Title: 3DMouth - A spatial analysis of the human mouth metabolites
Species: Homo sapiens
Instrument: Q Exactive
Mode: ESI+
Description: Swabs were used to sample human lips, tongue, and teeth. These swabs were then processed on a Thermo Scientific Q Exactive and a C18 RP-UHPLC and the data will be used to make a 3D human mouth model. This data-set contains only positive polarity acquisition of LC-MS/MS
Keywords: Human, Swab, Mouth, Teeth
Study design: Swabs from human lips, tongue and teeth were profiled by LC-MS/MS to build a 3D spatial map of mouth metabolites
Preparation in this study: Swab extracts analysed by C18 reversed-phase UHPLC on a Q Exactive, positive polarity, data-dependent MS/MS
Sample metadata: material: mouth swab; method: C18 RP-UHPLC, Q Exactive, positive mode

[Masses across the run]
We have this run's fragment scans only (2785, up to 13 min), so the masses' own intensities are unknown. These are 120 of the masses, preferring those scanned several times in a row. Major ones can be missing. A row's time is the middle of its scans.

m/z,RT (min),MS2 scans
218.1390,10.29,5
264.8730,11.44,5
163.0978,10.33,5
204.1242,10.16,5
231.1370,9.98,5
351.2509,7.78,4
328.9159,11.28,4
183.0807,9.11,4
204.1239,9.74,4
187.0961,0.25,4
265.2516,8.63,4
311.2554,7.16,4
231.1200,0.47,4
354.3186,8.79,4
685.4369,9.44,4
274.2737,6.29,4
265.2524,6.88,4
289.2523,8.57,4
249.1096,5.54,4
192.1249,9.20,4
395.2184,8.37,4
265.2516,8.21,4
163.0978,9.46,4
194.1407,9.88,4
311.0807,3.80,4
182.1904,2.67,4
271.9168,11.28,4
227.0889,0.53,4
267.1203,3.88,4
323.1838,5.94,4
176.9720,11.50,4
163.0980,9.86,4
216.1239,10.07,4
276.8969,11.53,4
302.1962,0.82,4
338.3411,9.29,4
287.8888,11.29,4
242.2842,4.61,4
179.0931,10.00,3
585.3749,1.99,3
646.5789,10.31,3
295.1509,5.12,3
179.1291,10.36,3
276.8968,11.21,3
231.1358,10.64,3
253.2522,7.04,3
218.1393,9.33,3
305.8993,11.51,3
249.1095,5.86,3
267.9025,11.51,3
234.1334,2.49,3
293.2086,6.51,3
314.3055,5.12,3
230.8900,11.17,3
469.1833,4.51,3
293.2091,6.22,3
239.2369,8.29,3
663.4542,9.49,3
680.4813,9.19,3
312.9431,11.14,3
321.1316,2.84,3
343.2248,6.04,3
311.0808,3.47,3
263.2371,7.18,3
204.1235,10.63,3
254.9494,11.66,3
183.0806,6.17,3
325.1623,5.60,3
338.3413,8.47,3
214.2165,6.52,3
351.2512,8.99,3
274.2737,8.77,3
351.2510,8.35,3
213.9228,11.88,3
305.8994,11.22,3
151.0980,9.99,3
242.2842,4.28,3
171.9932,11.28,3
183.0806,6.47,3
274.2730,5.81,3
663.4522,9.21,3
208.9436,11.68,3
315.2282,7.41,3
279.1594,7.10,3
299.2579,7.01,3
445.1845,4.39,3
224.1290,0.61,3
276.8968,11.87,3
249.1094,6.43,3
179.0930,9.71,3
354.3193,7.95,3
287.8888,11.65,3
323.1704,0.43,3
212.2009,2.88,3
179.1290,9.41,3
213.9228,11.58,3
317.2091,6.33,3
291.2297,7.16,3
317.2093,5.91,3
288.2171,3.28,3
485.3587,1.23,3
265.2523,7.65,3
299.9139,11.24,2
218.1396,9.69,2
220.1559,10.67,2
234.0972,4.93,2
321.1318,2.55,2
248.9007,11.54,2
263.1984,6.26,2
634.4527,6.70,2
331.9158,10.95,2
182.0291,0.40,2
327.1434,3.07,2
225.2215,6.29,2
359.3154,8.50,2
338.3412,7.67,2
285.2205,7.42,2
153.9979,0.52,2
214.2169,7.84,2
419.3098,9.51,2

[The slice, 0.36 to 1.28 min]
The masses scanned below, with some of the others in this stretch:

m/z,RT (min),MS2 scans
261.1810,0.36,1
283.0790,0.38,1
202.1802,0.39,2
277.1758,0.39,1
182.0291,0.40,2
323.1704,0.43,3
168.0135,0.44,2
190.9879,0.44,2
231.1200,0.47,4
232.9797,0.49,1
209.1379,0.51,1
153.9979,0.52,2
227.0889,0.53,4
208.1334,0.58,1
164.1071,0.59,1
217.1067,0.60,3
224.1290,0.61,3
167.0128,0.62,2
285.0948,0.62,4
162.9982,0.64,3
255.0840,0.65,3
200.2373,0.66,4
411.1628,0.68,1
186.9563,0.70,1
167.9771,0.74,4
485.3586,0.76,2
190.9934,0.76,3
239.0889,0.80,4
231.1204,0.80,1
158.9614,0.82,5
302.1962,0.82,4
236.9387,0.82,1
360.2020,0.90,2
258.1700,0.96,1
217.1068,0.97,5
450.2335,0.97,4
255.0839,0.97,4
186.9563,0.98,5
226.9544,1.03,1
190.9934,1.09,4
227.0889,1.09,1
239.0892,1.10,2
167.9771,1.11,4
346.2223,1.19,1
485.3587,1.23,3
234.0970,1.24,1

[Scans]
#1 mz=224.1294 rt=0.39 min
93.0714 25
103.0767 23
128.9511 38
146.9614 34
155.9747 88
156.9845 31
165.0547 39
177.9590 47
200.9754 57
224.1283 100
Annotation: The ion is C12H18NO3+. A better scan would help confirm this. Some main peaks are unassigned, so the spectrum may be mixed.

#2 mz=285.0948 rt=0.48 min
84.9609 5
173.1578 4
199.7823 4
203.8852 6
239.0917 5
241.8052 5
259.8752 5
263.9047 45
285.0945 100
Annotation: Tentative composition C11H18NaO7+. Another ion of the same compound would help confirm this.

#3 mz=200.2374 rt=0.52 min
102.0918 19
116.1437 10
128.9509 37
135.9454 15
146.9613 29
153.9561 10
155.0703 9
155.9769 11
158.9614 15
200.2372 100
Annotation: Reads as inorganic or metal-containing ion.

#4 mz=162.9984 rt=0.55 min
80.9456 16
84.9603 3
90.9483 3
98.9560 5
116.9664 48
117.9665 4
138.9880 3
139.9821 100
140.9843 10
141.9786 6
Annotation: Reads as inorganic or metal-containing ion.

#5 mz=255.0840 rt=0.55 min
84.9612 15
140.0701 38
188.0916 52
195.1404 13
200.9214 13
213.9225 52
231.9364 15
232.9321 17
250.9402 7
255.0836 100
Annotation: Tentative composition C10H16NaO6+. Another ion of the same compound would help confirm this. Some main peaks are unassigned, so the spectrum may be mixed.

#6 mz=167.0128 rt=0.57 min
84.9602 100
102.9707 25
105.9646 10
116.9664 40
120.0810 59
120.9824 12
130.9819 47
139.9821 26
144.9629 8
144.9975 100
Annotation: Reads as inorganic or metal-containing ion.

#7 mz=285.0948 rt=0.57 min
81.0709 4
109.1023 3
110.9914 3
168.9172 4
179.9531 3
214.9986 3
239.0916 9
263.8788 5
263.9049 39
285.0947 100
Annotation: Tentative composition C11H18NaO7+. Another ion of the same compound would help confirm this.

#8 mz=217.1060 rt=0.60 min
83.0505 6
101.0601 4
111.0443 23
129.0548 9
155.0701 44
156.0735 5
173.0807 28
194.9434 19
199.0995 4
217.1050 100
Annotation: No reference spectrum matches. Tentative formulas, best first: C10H17O5+ 0.37.

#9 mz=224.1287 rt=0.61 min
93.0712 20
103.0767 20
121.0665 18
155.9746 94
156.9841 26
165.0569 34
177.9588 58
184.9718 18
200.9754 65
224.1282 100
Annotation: Tentative composition C12H18NO3+. A better scan would help confirm this. Some main peaks are unassigned, so the spectrum may be mixed.

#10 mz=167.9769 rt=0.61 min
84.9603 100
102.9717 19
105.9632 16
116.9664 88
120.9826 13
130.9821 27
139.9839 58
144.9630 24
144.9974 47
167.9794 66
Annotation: Reads as inorganic or metal-containing ion.

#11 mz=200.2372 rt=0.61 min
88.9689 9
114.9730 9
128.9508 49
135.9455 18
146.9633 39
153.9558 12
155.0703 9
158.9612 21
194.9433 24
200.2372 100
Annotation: Tentative composition C13H30N+. A better scan would help confirm this. Some main peaks are unassigned, so the spectrum may be mixed.

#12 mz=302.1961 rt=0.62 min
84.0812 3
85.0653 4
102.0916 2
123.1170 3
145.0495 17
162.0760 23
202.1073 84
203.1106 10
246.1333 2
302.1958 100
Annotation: [M+H]+ of C15H27NO5, probably CC1(C)CC(O)CC(C)(C)N1CCOC(=O)CCC(=O)O.
Peak assignments:
- 302.1958: C15H28NO5+ (precursor)
- 202.1073: C9H16NO4+ (loss of C6H12O)
- 162.0760: C6H12NO4+ (loss of C9H16O)
- 145.0495: C6H9O4+ (loss of C9H19NO)
- 85.0653: C5H9O+
Candidates for C15H27NO5 [M+H]+, with the chance of each:
- CC1(C)CC(O)CC(C)(C)N1CCOC(=O)CCC(=O)O (0.73)
- something else (0.27)

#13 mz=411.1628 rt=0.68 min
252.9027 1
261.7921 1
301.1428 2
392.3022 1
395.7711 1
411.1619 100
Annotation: Tentative composition C18H28NaO9+. Another ion of the same compound would help confirm this.

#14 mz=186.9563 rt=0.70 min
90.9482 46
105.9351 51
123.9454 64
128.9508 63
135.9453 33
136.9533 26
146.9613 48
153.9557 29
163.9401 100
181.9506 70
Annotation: Reads as inorganic or metal-containing ion.

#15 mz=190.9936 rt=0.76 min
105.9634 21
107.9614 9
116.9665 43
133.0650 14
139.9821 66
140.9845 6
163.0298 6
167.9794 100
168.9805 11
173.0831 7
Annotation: Reads as inorganic or metal-containing ion.

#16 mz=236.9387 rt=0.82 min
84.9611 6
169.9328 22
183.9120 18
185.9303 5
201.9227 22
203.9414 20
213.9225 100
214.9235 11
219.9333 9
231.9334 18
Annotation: Reads as inorganic or metal-containing ion.

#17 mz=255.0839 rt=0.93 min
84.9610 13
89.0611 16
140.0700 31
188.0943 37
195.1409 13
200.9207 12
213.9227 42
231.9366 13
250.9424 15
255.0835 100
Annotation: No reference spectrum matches. No confident formula. Low-mass fragments fit 89.0611 C4H9O2+. Possible markers: 89.0611 (polyethylene glycol unit).

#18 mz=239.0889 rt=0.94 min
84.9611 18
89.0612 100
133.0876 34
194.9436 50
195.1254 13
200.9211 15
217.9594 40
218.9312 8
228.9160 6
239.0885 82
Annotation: Tentative composition C10H16NaO5+. Another ion of the same compound would help confirm this.

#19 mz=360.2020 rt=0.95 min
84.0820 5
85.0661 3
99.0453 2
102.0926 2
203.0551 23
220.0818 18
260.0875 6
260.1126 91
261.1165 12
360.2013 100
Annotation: Tentative composition C17H30NO7+. A better scan would help confirm this.
Peak assignments:
- 360.2013: C17H30NO7+ (precursor)
- 260.1126: C11H18NO6+ (loss of C6H12O)
- 220.0818: C8H14NO6+ (loss of C9H16O)
- 203.0551: C8H11O6+ (loss of C9H19NO)
- 84.0820: C5H10N+

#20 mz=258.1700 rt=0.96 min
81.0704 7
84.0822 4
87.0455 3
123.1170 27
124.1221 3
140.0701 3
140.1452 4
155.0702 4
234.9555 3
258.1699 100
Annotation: Tentative composition C13H24NO4+.
Peak assignments:
- 258.1699: C13H24NO4+ (precursor)
- 155.0702: C8H11O3+ (loss of C5H13NO)
- 140.1452: C9H18N+ (loss of C4H6O4)
- 140.0701: C7H10NO2+ (loss of C6H14O2)
- 123.1170: C9H15+ (loss of C4H9NO4)
- 87.0455: C4H7O2+ (loss of C9H17NO2)
- 84.0822: C5H10N+ (loss of C8H14O4)
- 81.0704: C6H9+ (loss of C7H15NO4)
Candidates for C13H23NO4 [M+H]+, with the chance of each:
- 4-oxo-4-(2,2,6,6-tetramethylpiperidin-4-yl)oxybutanoic acid, CC1(C)CC(OC(=O)CCC(=O)O)CC(C)(C)N1 (0.17)
- something else (0.83)

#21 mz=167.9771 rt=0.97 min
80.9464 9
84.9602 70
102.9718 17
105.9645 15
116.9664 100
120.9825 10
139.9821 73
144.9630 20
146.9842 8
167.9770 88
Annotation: Reads as inorganic or metal-containing ion.

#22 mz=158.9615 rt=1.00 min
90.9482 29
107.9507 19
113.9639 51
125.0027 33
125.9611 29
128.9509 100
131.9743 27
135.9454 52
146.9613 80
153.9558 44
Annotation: Reads as salt cluster ion.

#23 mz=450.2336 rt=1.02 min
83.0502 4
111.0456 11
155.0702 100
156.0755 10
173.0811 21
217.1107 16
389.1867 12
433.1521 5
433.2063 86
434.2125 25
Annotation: [M+NH4]+ of C20H32O10, probably 1,4,7,14,17,20-hexaoxacyclohexacosane-8,13,21,26-tetrone, O=C1CCCCC(=O)OCCOCCOC(=O)CCCCC(=O)OCCOCCO1. Likely class: Carboxylic acids and derivatives.
Peak assignments:
- 433.2063: C20H33O10+ (loss of NH3)
- 217.1107: C13H15NO2+•
- 173.0811: C8H13O4+
- 155.0702: C8H11O3+
- 111.0456: C6H7O2+
Candidates for C20H32O10 [M+NH4]+, with the chance of each:
- 1,4,7,14,17,20-hexaoxacyclohexacosane-8,13,21,26-tetrone, O=C1CCCCC(=O)OCCOCCOC(=O)CCCCC(=O)OCCOCCO1 (0.73)
- something else (0.27)

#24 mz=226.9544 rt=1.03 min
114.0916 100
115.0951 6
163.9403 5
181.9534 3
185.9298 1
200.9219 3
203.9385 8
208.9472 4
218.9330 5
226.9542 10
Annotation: Reads as salt cluster ion.

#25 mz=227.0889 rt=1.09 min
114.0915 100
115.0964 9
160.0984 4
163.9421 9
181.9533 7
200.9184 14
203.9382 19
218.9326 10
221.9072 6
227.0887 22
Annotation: Tentative composition C10H12N4NaO+. Another ion of the same compound would help confirm this.

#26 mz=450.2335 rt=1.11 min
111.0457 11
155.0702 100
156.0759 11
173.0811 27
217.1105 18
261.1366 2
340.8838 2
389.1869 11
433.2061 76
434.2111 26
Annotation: [M+NH4]+ of C20H32O10, probably 1,4,7,14,17,20-hexaoxacyclohexacosane-8,13,21,26-tetrone, O=C1CCCCC(=O)OCCOCCOC(=O)CCCCC(=O)OCCOCCO1. Likely class: Carboxylic acids and derivatives.
Peak assignments:
- 433.2061: C20H33O10+ (loss of NH3)
- 217.1105: C13H15NO2+•
- 173.0811: C8H13O4+
- 155.0702: C8H11O3+
- 111.0457: C6H7O2+
Candidates for C20H32O10 [M+NH4]+, with the chance of each:
- 1,4,7,14,17,20-hexaoxacyclohexacosane-8,13,21,26-tetrone, O=C1CCCCC(=O)OCCOCCOC(=O)CCCCC(=O)OCCOCCO1 (0.73)
- something else (0.27)

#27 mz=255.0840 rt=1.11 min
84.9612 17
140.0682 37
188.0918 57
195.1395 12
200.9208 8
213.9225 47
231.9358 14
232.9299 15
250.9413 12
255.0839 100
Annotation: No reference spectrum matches. No confident formula.

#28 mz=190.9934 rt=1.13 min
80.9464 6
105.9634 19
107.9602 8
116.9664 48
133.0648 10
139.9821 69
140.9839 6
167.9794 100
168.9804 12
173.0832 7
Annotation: Reads as inorganic or metal-containing ion.

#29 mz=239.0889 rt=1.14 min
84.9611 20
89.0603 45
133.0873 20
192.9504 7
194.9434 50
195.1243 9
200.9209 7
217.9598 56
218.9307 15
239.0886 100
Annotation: Tentative composition C10H16NaO5+. Another ion of the same compound would help confirm this.

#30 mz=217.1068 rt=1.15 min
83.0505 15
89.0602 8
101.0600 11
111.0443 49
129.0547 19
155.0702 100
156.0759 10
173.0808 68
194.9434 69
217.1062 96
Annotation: [M+H]+ of C10H16O5; best candidate, uncertain: Lactone G (AA-DEG), O=C1CCCCC(=O)OCCOCCO1. A better scan would help confirm this.
Peak assignments:
- 217.1062: C10H17O5+ (precursor)
- 173.0808: C8H13O4+ (loss of C2H4O)
- 155.0702: C8H11O3+ (loss of C2H6O2)
- 129.0547: C6H9O3+ (loss of C4H8O2)
- 111.0443: C6H7O2+ (loss of C4H10O3)
- 101.0600: C5H9O2+ (loss of C5H8O3)
- 89.0602: C4H9O2+ (loss of C6H8O3)
- 83.0505: C5H7O+ (loss of C5H10O4)
Candidates for C10H16O5 [M+H]+, with the chance of each:
- Lactone G (AA-DEG), O=C1CCCCC(=O)OCCOCCO1 (0.58)
- something else (0.42)

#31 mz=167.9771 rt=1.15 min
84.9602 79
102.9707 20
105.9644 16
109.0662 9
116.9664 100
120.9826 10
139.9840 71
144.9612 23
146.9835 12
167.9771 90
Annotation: Reads as inorganic or metal-containing ion.

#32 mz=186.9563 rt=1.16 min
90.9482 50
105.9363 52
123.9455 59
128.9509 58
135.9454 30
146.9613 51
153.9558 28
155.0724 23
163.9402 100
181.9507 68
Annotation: Reads as inorganic or metal-containing ion.

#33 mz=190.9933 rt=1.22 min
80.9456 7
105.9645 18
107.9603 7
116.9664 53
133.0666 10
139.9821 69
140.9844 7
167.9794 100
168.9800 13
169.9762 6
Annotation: Reads as inorganic or metal-containing ion.

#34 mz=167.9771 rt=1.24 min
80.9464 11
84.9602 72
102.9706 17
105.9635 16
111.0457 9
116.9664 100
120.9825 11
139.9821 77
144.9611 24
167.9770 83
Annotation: Reads as inorganic or metal-containing ion.

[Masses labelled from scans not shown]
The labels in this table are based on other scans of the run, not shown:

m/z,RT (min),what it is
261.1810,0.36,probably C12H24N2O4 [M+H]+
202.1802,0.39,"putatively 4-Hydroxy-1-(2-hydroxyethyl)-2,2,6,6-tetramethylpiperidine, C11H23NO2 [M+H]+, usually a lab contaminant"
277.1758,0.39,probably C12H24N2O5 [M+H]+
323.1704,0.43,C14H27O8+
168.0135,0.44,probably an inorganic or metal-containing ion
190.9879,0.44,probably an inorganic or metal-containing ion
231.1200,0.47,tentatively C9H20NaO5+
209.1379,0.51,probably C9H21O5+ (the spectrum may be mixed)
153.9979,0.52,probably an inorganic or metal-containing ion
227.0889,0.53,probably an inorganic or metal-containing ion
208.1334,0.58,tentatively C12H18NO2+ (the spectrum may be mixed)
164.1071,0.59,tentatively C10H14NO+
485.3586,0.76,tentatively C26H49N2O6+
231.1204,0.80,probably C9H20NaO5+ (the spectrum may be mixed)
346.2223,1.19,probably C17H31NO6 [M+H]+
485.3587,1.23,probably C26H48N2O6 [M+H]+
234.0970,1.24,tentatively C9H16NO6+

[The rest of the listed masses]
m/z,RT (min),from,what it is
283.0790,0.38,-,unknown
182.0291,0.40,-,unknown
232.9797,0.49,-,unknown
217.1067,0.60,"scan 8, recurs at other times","unknown (perhaps background, or a peak's tail)"
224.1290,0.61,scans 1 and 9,probably C12H18NO3+ (the spectrum may be mixed)
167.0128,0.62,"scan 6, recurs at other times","probably an inorganic or metal-containing ion (perhaps background, or a peak's tail)"
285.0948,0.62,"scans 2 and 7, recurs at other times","tentatively C11H18NaO7+ (perhaps background, or a peak's tail)"
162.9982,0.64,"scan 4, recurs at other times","probably an inorganic or metal-containing ion (perhaps background, or a peak's tail)"
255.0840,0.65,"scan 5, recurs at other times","tentatively C10H16NaO6+ (the spectrum may be mixed) (perhaps background, or a peak's tail)"
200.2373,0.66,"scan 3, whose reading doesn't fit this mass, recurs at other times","unknown (perhaps background, or a peak's tail)"
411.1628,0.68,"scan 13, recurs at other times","tentatively C18H28NaO9+ (perhaps background, or a peak's tail)"
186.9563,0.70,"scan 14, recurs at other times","probably an inorganic or metal-containing ion (perhaps background, or a peak's tail)"
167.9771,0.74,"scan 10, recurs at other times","probably an inorganic or metal-containing ion (perhaps background, or a peak's tail)"
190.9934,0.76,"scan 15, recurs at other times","probably an inorganic or metal-containing ion (perhaps background, or a peak's tail)"
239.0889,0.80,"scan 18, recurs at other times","tentatively C10H16NaO5+ (perhaps background, or a peak's tail)"
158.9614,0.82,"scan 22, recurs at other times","probably a salt cluster ion (perhaps background, or a peak's tail)"
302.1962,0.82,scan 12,"likely CC1(C)CC(O)CC(C)(C)N1CCOC(=O)CCC(=O)O, C15H27NO5 [M+H]+, usually a lab contaminant"
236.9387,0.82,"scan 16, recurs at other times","probably an inorganic or metal-containing ion (perhaps background, or a peak's tail)"
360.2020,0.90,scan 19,tentatively C17H30NO7+
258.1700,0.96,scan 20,tentatively C13H24NO4+
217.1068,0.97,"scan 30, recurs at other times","tentatively Lactone G (AA-DEG), C10H16O5 [M+H]+, usually a lab contaminant (perhaps background, or a peak's tail)"
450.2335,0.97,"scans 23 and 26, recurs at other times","likely 1,4,7,14,17,20-hexaoxacyclohexacosane-8,13,21,26-tetrone, C20H32O10 [M+NH4]+, usually a lab contaminant (perhaps background, or a peak's tail)"
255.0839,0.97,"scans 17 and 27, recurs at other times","unknown (perhaps background, or a peak's tail)"
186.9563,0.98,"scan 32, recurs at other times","probably an inorganic or metal-containing ion (perhaps background, or a peak's tail)"
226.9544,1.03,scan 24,probably a salt cluster ion
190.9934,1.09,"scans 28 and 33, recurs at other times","probably an inorganic or metal-containing ion (perhaps background, or a peak's tail)"
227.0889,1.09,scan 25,tentatively C10H12N4NaO+
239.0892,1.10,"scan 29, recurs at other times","tentatively C10H16NaO5+ (perhaps background, or a peak's tail)"
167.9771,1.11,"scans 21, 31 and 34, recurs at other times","probably an inorganic or metal-containing ion (perhaps background, or a peak's tail)"